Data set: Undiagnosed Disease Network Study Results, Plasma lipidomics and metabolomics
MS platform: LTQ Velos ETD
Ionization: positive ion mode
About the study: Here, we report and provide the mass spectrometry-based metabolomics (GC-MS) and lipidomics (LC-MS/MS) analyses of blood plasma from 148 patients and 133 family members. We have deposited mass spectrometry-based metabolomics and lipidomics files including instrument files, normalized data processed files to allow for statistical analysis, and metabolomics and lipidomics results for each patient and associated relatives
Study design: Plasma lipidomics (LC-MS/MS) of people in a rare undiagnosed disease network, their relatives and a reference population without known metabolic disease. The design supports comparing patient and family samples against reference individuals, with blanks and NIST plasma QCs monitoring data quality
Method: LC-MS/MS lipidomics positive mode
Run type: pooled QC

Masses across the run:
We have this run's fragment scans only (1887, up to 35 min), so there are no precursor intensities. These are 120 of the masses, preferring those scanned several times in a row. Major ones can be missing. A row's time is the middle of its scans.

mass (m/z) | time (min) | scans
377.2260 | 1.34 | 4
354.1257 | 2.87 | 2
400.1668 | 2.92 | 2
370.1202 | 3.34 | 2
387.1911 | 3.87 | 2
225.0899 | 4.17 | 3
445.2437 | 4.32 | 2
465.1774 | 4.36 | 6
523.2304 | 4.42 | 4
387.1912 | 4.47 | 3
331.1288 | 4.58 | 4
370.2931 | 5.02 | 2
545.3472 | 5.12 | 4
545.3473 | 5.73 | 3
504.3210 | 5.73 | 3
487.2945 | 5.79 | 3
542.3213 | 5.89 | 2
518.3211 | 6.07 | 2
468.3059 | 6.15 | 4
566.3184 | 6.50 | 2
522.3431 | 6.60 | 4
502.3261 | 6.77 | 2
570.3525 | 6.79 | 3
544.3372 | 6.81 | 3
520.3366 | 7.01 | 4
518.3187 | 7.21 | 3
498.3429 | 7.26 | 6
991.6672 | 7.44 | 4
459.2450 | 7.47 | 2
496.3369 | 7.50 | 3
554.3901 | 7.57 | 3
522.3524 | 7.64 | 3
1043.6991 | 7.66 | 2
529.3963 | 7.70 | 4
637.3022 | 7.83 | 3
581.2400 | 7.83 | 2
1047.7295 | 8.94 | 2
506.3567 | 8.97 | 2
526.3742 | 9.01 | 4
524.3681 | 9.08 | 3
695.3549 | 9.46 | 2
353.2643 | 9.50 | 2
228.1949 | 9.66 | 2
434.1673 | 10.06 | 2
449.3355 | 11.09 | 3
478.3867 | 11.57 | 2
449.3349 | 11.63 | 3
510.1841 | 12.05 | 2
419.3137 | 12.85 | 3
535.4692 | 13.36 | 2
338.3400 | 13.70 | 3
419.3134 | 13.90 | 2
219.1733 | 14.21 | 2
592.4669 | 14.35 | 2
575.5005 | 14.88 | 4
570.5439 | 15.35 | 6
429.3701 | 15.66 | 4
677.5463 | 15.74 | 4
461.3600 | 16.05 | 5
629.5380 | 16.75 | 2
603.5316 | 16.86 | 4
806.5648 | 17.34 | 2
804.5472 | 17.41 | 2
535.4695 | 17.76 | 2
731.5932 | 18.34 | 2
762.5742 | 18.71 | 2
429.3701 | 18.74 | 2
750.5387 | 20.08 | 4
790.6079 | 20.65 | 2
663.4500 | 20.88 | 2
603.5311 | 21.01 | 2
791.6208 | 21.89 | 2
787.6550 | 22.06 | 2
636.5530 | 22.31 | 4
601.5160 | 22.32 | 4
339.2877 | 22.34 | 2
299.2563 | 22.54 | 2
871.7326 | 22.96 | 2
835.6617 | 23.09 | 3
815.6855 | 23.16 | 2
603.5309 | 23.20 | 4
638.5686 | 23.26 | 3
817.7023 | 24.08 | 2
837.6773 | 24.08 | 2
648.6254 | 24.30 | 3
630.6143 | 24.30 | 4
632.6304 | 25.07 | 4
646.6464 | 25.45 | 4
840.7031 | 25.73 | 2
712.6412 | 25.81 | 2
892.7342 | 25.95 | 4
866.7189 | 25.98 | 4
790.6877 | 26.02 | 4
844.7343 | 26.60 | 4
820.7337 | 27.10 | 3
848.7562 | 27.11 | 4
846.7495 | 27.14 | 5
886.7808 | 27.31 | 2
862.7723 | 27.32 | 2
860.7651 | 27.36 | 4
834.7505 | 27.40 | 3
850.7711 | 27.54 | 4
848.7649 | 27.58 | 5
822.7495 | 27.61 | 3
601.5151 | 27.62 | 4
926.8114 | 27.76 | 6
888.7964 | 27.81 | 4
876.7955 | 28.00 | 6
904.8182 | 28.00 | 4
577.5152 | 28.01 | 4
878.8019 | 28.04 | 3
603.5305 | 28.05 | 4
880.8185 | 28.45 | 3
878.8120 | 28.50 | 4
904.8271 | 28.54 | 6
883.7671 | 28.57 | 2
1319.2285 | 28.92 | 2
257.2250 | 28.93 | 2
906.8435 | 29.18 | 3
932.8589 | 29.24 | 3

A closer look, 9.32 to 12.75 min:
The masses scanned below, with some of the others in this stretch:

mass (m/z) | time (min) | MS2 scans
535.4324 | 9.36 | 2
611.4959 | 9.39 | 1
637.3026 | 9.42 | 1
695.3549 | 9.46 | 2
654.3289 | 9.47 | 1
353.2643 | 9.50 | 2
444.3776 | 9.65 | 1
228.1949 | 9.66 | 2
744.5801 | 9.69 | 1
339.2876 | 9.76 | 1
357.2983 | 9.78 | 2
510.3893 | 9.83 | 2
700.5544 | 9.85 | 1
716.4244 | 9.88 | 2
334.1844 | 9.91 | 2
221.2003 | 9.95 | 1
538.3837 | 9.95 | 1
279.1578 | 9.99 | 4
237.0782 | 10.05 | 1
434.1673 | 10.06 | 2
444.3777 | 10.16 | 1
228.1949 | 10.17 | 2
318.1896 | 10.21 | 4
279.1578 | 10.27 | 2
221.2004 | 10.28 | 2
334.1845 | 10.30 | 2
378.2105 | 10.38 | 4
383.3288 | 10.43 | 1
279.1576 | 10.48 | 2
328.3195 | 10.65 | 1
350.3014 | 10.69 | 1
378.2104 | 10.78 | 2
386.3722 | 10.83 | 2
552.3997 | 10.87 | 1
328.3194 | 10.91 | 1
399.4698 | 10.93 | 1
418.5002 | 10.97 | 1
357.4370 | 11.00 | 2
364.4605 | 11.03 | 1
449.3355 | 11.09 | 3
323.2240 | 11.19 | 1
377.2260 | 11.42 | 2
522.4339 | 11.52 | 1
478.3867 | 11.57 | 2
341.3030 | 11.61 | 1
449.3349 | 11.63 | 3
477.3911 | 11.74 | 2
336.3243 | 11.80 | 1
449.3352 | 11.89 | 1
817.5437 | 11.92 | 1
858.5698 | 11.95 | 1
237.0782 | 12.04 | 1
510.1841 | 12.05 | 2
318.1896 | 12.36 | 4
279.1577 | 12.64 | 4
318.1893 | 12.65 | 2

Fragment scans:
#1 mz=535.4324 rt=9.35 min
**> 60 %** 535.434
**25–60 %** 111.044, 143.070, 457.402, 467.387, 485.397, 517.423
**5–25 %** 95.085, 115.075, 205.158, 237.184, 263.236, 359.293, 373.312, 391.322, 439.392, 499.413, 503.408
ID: Tentative composition C33H59O5+. Confidence 0.75.
Fragment ions: m/z 535.434 precursor; m/z 517.423 C33H57O4+; m/z 503.408 C32H55O4+; m/z 499.413 C33H55O3+; m/z 485.397 C32H53O3+; m/z 467.387 C32H51O2+; m/z 457.402 C31H53O2+; m/z 439.392 C31H51O+; m/z 359.293 C24H39O2+; m/z 263.236 C18H31O+; m/z 237.184 C15H25O2+; m/z 205.158 C14H21O+; m/z 143.070 C7H11O3+; m/z 115.075 C6H11O2+; m/z 111.044 C6H7O2+; m/z 95.085 C7H11+

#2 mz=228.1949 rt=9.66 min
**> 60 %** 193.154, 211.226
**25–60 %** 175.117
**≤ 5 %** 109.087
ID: Tentative composition C13H26NO2+. This scan alone may not settle the call. Much of the strong signal is not assigned to this ion.

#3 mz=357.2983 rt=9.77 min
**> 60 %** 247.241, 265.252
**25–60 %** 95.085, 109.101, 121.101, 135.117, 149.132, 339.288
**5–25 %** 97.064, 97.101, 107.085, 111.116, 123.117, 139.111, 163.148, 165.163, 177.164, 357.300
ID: Lipid MG 18:1 (C21H40O4, [M+H]+), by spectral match. (monoacylglycerol).
Fragment ions: m/z 357.300 precursor; m/z 339.288 C21H39O3+; m/z 265.252 C18H33O+; m/z 247.241 C18H31+; m/z 177.164 C13H21+; m/z 165.163 C12H21+; m/z 163.148 C12H19+; m/z 149.132 C11H17+; m/z 139.111 C9H15O+; m/z 135.117 C10H15+; m/z 123.117 C9H15+; m/z 121.101 C9H13+; m/z 111.116 C8H15+; m/z 109.101 C8H13+; m/z 107.085 C8H11+; m/z 97.101 C7H13+; m/z 97.064 C6H9O+; m/z 95.085 C7H11+

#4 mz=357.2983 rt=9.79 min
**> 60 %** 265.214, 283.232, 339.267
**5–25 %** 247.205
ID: Ion formula C21H41O4+; adduct and structure open. This scan alone may not settle the call. Much of the strong signal is not assigned to this ion.

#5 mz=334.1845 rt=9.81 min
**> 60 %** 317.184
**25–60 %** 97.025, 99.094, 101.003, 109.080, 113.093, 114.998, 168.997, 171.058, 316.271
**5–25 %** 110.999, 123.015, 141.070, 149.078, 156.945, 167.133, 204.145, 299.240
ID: Ion formula C15H28NO7+; adduct and structure open. This scan alone may not settle the call. Much of the strong signal is not assigned to this ion.

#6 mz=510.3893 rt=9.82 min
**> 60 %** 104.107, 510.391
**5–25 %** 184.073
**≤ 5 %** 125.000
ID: Likely the lipid LPC O-18:0 (C26H56NO6P, [M+H]+). Confidence 0.76.
Fragment ions: m/z 510.391 precursor; m/z 184.073 C5H15NO4P+; m/z 125.000 C2H6O4P+; m/z 104.107 C5H14NO+

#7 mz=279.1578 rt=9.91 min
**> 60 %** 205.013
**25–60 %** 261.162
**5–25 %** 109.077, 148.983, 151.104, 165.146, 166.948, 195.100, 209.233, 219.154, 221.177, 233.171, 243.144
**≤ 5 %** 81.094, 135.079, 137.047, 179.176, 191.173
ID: Ion formula C16H23O4+; adduct and structure open. This scan alone may not settle the call. Much of the strong signal is not assigned to this ion.

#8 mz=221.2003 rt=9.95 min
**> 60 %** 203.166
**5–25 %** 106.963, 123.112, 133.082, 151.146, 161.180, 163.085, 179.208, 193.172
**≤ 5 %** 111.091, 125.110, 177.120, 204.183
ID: Tentative composition C14H25N2+. Confidence 0.57.
Fragment ions: m/z 203.166 C14H21N+•; m/z 111.091 C6H11N2+

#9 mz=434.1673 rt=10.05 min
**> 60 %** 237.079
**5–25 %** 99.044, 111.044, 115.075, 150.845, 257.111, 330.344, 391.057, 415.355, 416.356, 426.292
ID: Fragments with one fitting formula: 115.075 C6H11O2+, 111.044 C6H7O2+, 99.044 C5H7O2+.

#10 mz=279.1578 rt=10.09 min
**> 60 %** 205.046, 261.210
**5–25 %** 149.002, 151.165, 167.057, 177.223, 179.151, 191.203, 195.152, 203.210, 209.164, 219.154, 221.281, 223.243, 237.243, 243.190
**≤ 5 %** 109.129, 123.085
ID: Ion formula C16H23O4+; adduct and structure open. This scan alone may not settle the call. Much of the strong signal is not assigned to this ion.

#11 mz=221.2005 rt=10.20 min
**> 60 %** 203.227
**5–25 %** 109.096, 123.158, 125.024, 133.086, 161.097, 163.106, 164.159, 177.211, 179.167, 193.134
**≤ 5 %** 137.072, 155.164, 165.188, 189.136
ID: Losses from the precursor: CO2 to 177.211.

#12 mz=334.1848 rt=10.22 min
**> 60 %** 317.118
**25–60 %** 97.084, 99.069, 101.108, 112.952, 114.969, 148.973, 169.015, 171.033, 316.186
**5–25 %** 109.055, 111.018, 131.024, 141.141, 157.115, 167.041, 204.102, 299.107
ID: Tentative composition C15H28NO7+. This scan alone may not settle the call. Much of the strong signal is not assigned to this ion.

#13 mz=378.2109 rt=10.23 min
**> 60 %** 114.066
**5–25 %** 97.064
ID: Fragments with one fitting formula: 114.066 C4H8N3O+, 97.064 C6H9O+. Tentative formulas, best first: C18H28N5O4+, score 0.24.

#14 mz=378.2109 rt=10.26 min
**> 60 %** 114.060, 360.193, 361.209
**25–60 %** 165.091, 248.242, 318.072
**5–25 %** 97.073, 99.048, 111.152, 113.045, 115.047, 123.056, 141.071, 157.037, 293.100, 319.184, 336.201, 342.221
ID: Losses from the precursor: C2H2O to 336.201.

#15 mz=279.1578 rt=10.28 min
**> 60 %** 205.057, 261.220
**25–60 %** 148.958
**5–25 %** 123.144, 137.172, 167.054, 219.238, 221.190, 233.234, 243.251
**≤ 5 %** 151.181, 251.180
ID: Ion formula C16H23O4+; adduct and structure open. This scan alone may not settle the call. Much of the strong signal is not assigned to this ion.

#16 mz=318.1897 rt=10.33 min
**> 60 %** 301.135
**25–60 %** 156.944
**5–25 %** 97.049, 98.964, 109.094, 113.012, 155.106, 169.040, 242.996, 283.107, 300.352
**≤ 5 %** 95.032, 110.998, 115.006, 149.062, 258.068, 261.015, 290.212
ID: Ion formula C15H28NO6+; adduct and structure open. This scan alone may not settle the call. Much of the strong signal is not assigned to this ion.

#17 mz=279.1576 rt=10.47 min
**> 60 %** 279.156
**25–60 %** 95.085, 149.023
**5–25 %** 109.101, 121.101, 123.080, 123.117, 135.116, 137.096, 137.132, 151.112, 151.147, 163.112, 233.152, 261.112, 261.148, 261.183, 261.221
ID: Likely formula C16H22O4 ([M+H]+, ion C16H23O4+). Confidence 0.84.
Structure candidates for C16H22O4 [M+H]+, most likely first: Dibutyl phthalate, CCCCOC(=O)c1ccccc1C(=O)OCCCC, p=0.16; Octyl hydrogen phthalate, CCCCCCCCOC(=O)c1ccccc1C(=O)O, p=0.05; other, p=0.79
Fragment ions: m/z 279.156 precursor; m/z 261.148 C16H21O3+; m/z 233.152 C15H21O2+; m/z 163.112 C11H15O+; m/z 151.147 C11H19+; m/z 151.112 C10H15O+; m/z 149.023 C8H5O3+; m/z 137.132 C10H17+; m/z 137.096 C9H13O+; m/z 135.116 C10H15+; m/z 123.117 C9H15+; m/z 123.080 C8H11O+; m/z 121.101 C9H13+; m/z 109.101 C8H13+; m/z 95.085 C7H11+

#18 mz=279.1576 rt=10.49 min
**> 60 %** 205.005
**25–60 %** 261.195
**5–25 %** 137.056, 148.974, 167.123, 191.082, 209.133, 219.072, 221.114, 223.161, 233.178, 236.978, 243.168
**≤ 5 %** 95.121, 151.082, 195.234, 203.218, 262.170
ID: Ion formula C16H23O4+; adduct and structure open. This scan alone may not settle the call. Much of the strong signal is not assigned to this ion.

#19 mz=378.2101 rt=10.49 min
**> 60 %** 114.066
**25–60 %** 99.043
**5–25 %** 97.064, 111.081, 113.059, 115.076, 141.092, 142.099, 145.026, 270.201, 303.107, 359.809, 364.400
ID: Tentative composition C17H32NO8+. This spectrum alone may not be enough to confirm it.

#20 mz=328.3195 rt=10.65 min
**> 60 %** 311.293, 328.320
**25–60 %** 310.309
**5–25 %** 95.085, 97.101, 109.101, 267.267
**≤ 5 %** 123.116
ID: Likely NAE 18:0, CCCCCCCCCCCCCCCCCC(=O)NCCO or a close isomer (C20H41NO2, [M+H]+). Confidence 0.70. Likely class: Organonitrogen compounds.
Fragment ions: m/z 328.320 precursor; m/z 311.293 C20H39O2+; m/z 310.309 C20H40NO+; m/z 267.267 C18H35O+; m/z 123.116 C9H15+; m/z 109.101 C8H13+; m/z 97.101 C7H13+; m/z 95.085 C7H11+

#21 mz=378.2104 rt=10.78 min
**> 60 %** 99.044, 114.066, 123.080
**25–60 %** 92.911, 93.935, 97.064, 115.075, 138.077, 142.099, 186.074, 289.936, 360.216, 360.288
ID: Tentative composition C17H32NO8+. This spectrum alone may not be enough to confirm it. Confidence 0.62.
Fragment ions: m/z 123.080 C8H11O+; m/z 115.075 C6H11O2+; m/z 99.044 C5H7O2+; m/z 97.064 C6H9O+

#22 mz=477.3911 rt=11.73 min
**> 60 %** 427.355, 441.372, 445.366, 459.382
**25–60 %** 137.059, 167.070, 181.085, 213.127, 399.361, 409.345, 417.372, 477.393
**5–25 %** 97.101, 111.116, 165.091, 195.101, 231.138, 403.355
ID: Ion formula C30H53O4+; adduct and structure open. Confidence 1.00.
Fragment ions: m/z 477.393 precursor; m/z 459.382 C30H51O3+; m/z 445.366 C29H49O3+; m/z 441.372 C30H49O2+; m/z 427.355 C29H47O2+; m/z 417.372 C28H49O2+; m/z 409.345 C29H45O+; m/z 403.355 C27H47O2+; m/z 399.361 C28H47O+; m/z 231.138 C15H19O2+; m/z 213.127 C15H17O+; m/z 195.101 C11H15O3+; m/z 181.085 C10H13O3+; m/z 167.070 C9H11O3+; m/z 165.091 C10H13O2+; m/z 137.059 C8H9O2+; m/z 111.116 C8H15+; m/z 97.101 C7H13+

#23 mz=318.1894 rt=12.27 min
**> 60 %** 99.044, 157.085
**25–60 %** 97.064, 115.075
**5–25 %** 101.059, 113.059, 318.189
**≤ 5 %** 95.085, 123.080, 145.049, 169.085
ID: Likely formula C15H24O6 ([M+NH4]+, ion C15H28NO6+). Confidence 0.93.
Fragment ions: m/z 318.189 precursor; m/z 169.085 C9H13O3+; m/z 157.085 C8H13O3+; m/z 145.049 C6H9O4+; m/z 123.080 C8H11O+; m/z 115.075 C6H11O2+; m/z 113.059 C6H9O2+; m/z 101.059 C5H9O2+; m/z 99.044 C5H7O2+; m/z 97.064 C6H9O+; m/z 95.085 C7H11+

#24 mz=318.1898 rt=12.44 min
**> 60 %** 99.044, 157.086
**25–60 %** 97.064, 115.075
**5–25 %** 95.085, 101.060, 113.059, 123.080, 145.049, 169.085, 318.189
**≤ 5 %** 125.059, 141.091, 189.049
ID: Likely formula C15H24O6 ([M+NH4]+, ion C15H28NO6+). Confidence 0.93.
Fragment ions: m/z 318.189 precursor; m/z 169.085 C9H13O3+; m/z 157.086 C8H13O3+; m/z 145.049 C6H9O4+; m/z 141.091 C8H13O2+; m/z 125.059 C7H9O2+; m/z 123.080 C8H11O+; m/z 115.075 C6H11O2+; m/z 113.059 C6H9O2+; m/z 101.060 C5H9O2+; m/z 99.044 C5H7O2+; m/z 97.064 C6H9O+; m/z 95.085 C7H11+

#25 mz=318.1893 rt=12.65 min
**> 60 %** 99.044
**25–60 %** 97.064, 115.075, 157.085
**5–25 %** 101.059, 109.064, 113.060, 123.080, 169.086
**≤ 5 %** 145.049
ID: Likely formula C15H24O6 ([M+NH4]+, ion C15H28NO6+). Confidence 0.92.
Fragment ions: m/z 169.086 C9H13O3+; m/z 157.085 C8H13O3+; m/z 145.049 C6H9O4+; m/z 123.080 C8H11O+; m/z 115.075 C6H11O2+; m/z 113.060 C6H9O2+; m/z 109.064 C7H9O+; m/z 101.059 C5H9O2+; m/z 99.044 C5H7O2+; m/z 97.064 C6H9O+

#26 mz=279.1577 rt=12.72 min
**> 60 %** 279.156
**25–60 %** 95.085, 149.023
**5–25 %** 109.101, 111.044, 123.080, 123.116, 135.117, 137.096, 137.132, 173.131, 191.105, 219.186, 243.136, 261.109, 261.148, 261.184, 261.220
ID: Likely formula C16H22O4 ([M+H]+, ion C16H23O4+). Confidence 0.82.
Structure candidates for C16H22O4 [M+H]+, most likely first: 10-prop-2-ynoyloxydecyl prop-2-ynoate, C#CC(=O)OCCCCCCCCCCOC(=O)C#C, p=0.06; Dibutyl phthalate, CCCCOC(=O)c1ccccc1C(=O)OCCCC, p=0.04; bis(prop-1-ynyl) decanedioate, CC#COC(=O)CCCCCCCCC(=O)OC#CC, p=0.03; other, p=0.87
Fragment ions: m/z 279.156 precursor; m/z 261.148 C16H21O3+; m/z 243.136 C16H19O2+; m/z 173.131 C13H17+; m/z 149.023 C8H5O3+; m/z 137.132 C10H17+; m/z 137.096 C9H13O+; m/z 135.117 C10H15+; m/z 123.116 C9H15+; m/z 123.080 C8H11O+; m/z 111.044 C6H7O2+; m/z 109.101 C8H13+; m/z 95.085 C7H11+

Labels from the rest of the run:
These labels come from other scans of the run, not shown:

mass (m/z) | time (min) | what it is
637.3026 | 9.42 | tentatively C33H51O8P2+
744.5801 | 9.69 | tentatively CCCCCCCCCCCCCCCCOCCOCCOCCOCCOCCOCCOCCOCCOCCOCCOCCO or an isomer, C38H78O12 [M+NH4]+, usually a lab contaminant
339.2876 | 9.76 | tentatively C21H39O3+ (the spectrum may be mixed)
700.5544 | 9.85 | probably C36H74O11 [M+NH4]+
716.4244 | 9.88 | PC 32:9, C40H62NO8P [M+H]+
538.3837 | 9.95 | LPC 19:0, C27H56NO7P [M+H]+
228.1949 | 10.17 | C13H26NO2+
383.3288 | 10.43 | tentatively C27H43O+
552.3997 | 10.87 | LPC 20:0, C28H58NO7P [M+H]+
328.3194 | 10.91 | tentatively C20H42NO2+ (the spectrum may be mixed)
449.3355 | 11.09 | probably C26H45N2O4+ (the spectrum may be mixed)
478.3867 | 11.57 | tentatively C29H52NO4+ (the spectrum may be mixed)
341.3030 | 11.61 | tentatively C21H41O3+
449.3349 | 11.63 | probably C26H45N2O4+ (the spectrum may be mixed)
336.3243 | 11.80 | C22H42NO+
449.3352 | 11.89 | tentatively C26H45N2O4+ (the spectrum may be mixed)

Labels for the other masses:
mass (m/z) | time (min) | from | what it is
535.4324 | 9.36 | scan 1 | tentatively C33H59O5+
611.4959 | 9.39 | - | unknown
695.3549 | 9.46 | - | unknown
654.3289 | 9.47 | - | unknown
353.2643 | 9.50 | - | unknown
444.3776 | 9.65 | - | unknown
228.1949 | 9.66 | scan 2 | tentatively C13H26NO2+ (the spectrum may be mixed)
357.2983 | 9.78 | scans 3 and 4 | putatively MG 18:1, C21H40O4 [M+H]+
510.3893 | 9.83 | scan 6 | likely LPC O-18:0, C26H56NO6P [M+H]+
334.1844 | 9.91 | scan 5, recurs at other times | probably C15H28NO7+ (the spectrum may be mixed) (perhaps background, or a peak's tail)
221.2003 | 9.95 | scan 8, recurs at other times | tentatively C14H25N2+ (perhaps background, or a peak's tail)
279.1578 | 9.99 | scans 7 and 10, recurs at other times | probably C16H23O4+ (the spectrum may be mixed) (perhaps background, or a peak's tail)
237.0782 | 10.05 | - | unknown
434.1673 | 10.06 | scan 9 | unknown
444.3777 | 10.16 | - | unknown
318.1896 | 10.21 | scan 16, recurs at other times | probably C15H28NO6+ (the spectrum may be mixed) (perhaps background, or a peak's tail)
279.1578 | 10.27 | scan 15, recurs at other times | probably C16H23O4+ (the spectrum may be mixed) (perhaps background, or a peak's tail)
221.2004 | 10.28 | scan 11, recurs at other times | unknown (perhaps background, or a peak's tail)
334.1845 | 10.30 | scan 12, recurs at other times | tentatively C15H28NO7+ (the spectrum may be mixed) (perhaps background, or a peak's tail)
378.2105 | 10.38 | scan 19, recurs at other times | tentatively C17H32NO8+ (perhaps background, or a peak's tail)
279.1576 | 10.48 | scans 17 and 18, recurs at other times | probably C16H22O4 [M+H]+ (perhaps background, or a peak's tail)
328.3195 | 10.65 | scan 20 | likely NAE 18:0 or an isomer, C20H41NO2 [M+H]+
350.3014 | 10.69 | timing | probably [M+Na]+ of the molecule that gives 328.3195 (likely NAE 18:0 or an isomer)
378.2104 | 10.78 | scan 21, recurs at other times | tentatively C17H32NO8+ (perhaps background, or a peak's tail)
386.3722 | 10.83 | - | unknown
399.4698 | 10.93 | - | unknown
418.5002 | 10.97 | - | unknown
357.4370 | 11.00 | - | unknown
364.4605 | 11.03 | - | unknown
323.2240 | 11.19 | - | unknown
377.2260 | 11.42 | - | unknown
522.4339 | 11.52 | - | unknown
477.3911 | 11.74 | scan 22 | C30H53O4+
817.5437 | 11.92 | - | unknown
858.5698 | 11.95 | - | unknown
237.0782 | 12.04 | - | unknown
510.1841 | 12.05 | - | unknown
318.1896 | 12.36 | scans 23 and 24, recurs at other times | probably C15H24O6 [M+NH4]+ (perhaps background, or a peak's tail)
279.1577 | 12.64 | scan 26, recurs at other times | probably C16H22O4 [M+H]+ (perhaps background, or a peak's tail)
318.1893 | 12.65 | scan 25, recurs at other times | probably C15H24O6 [M+NH4]+ (perhaps background, or a peak's tail)

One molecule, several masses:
- At 10.65 min, 2 masses probably come from one molecule, likely NAE 18:0 or an isomer (C20H41NO2): 328.3195 [M+H]+ and 350.3014 [M+Na]+.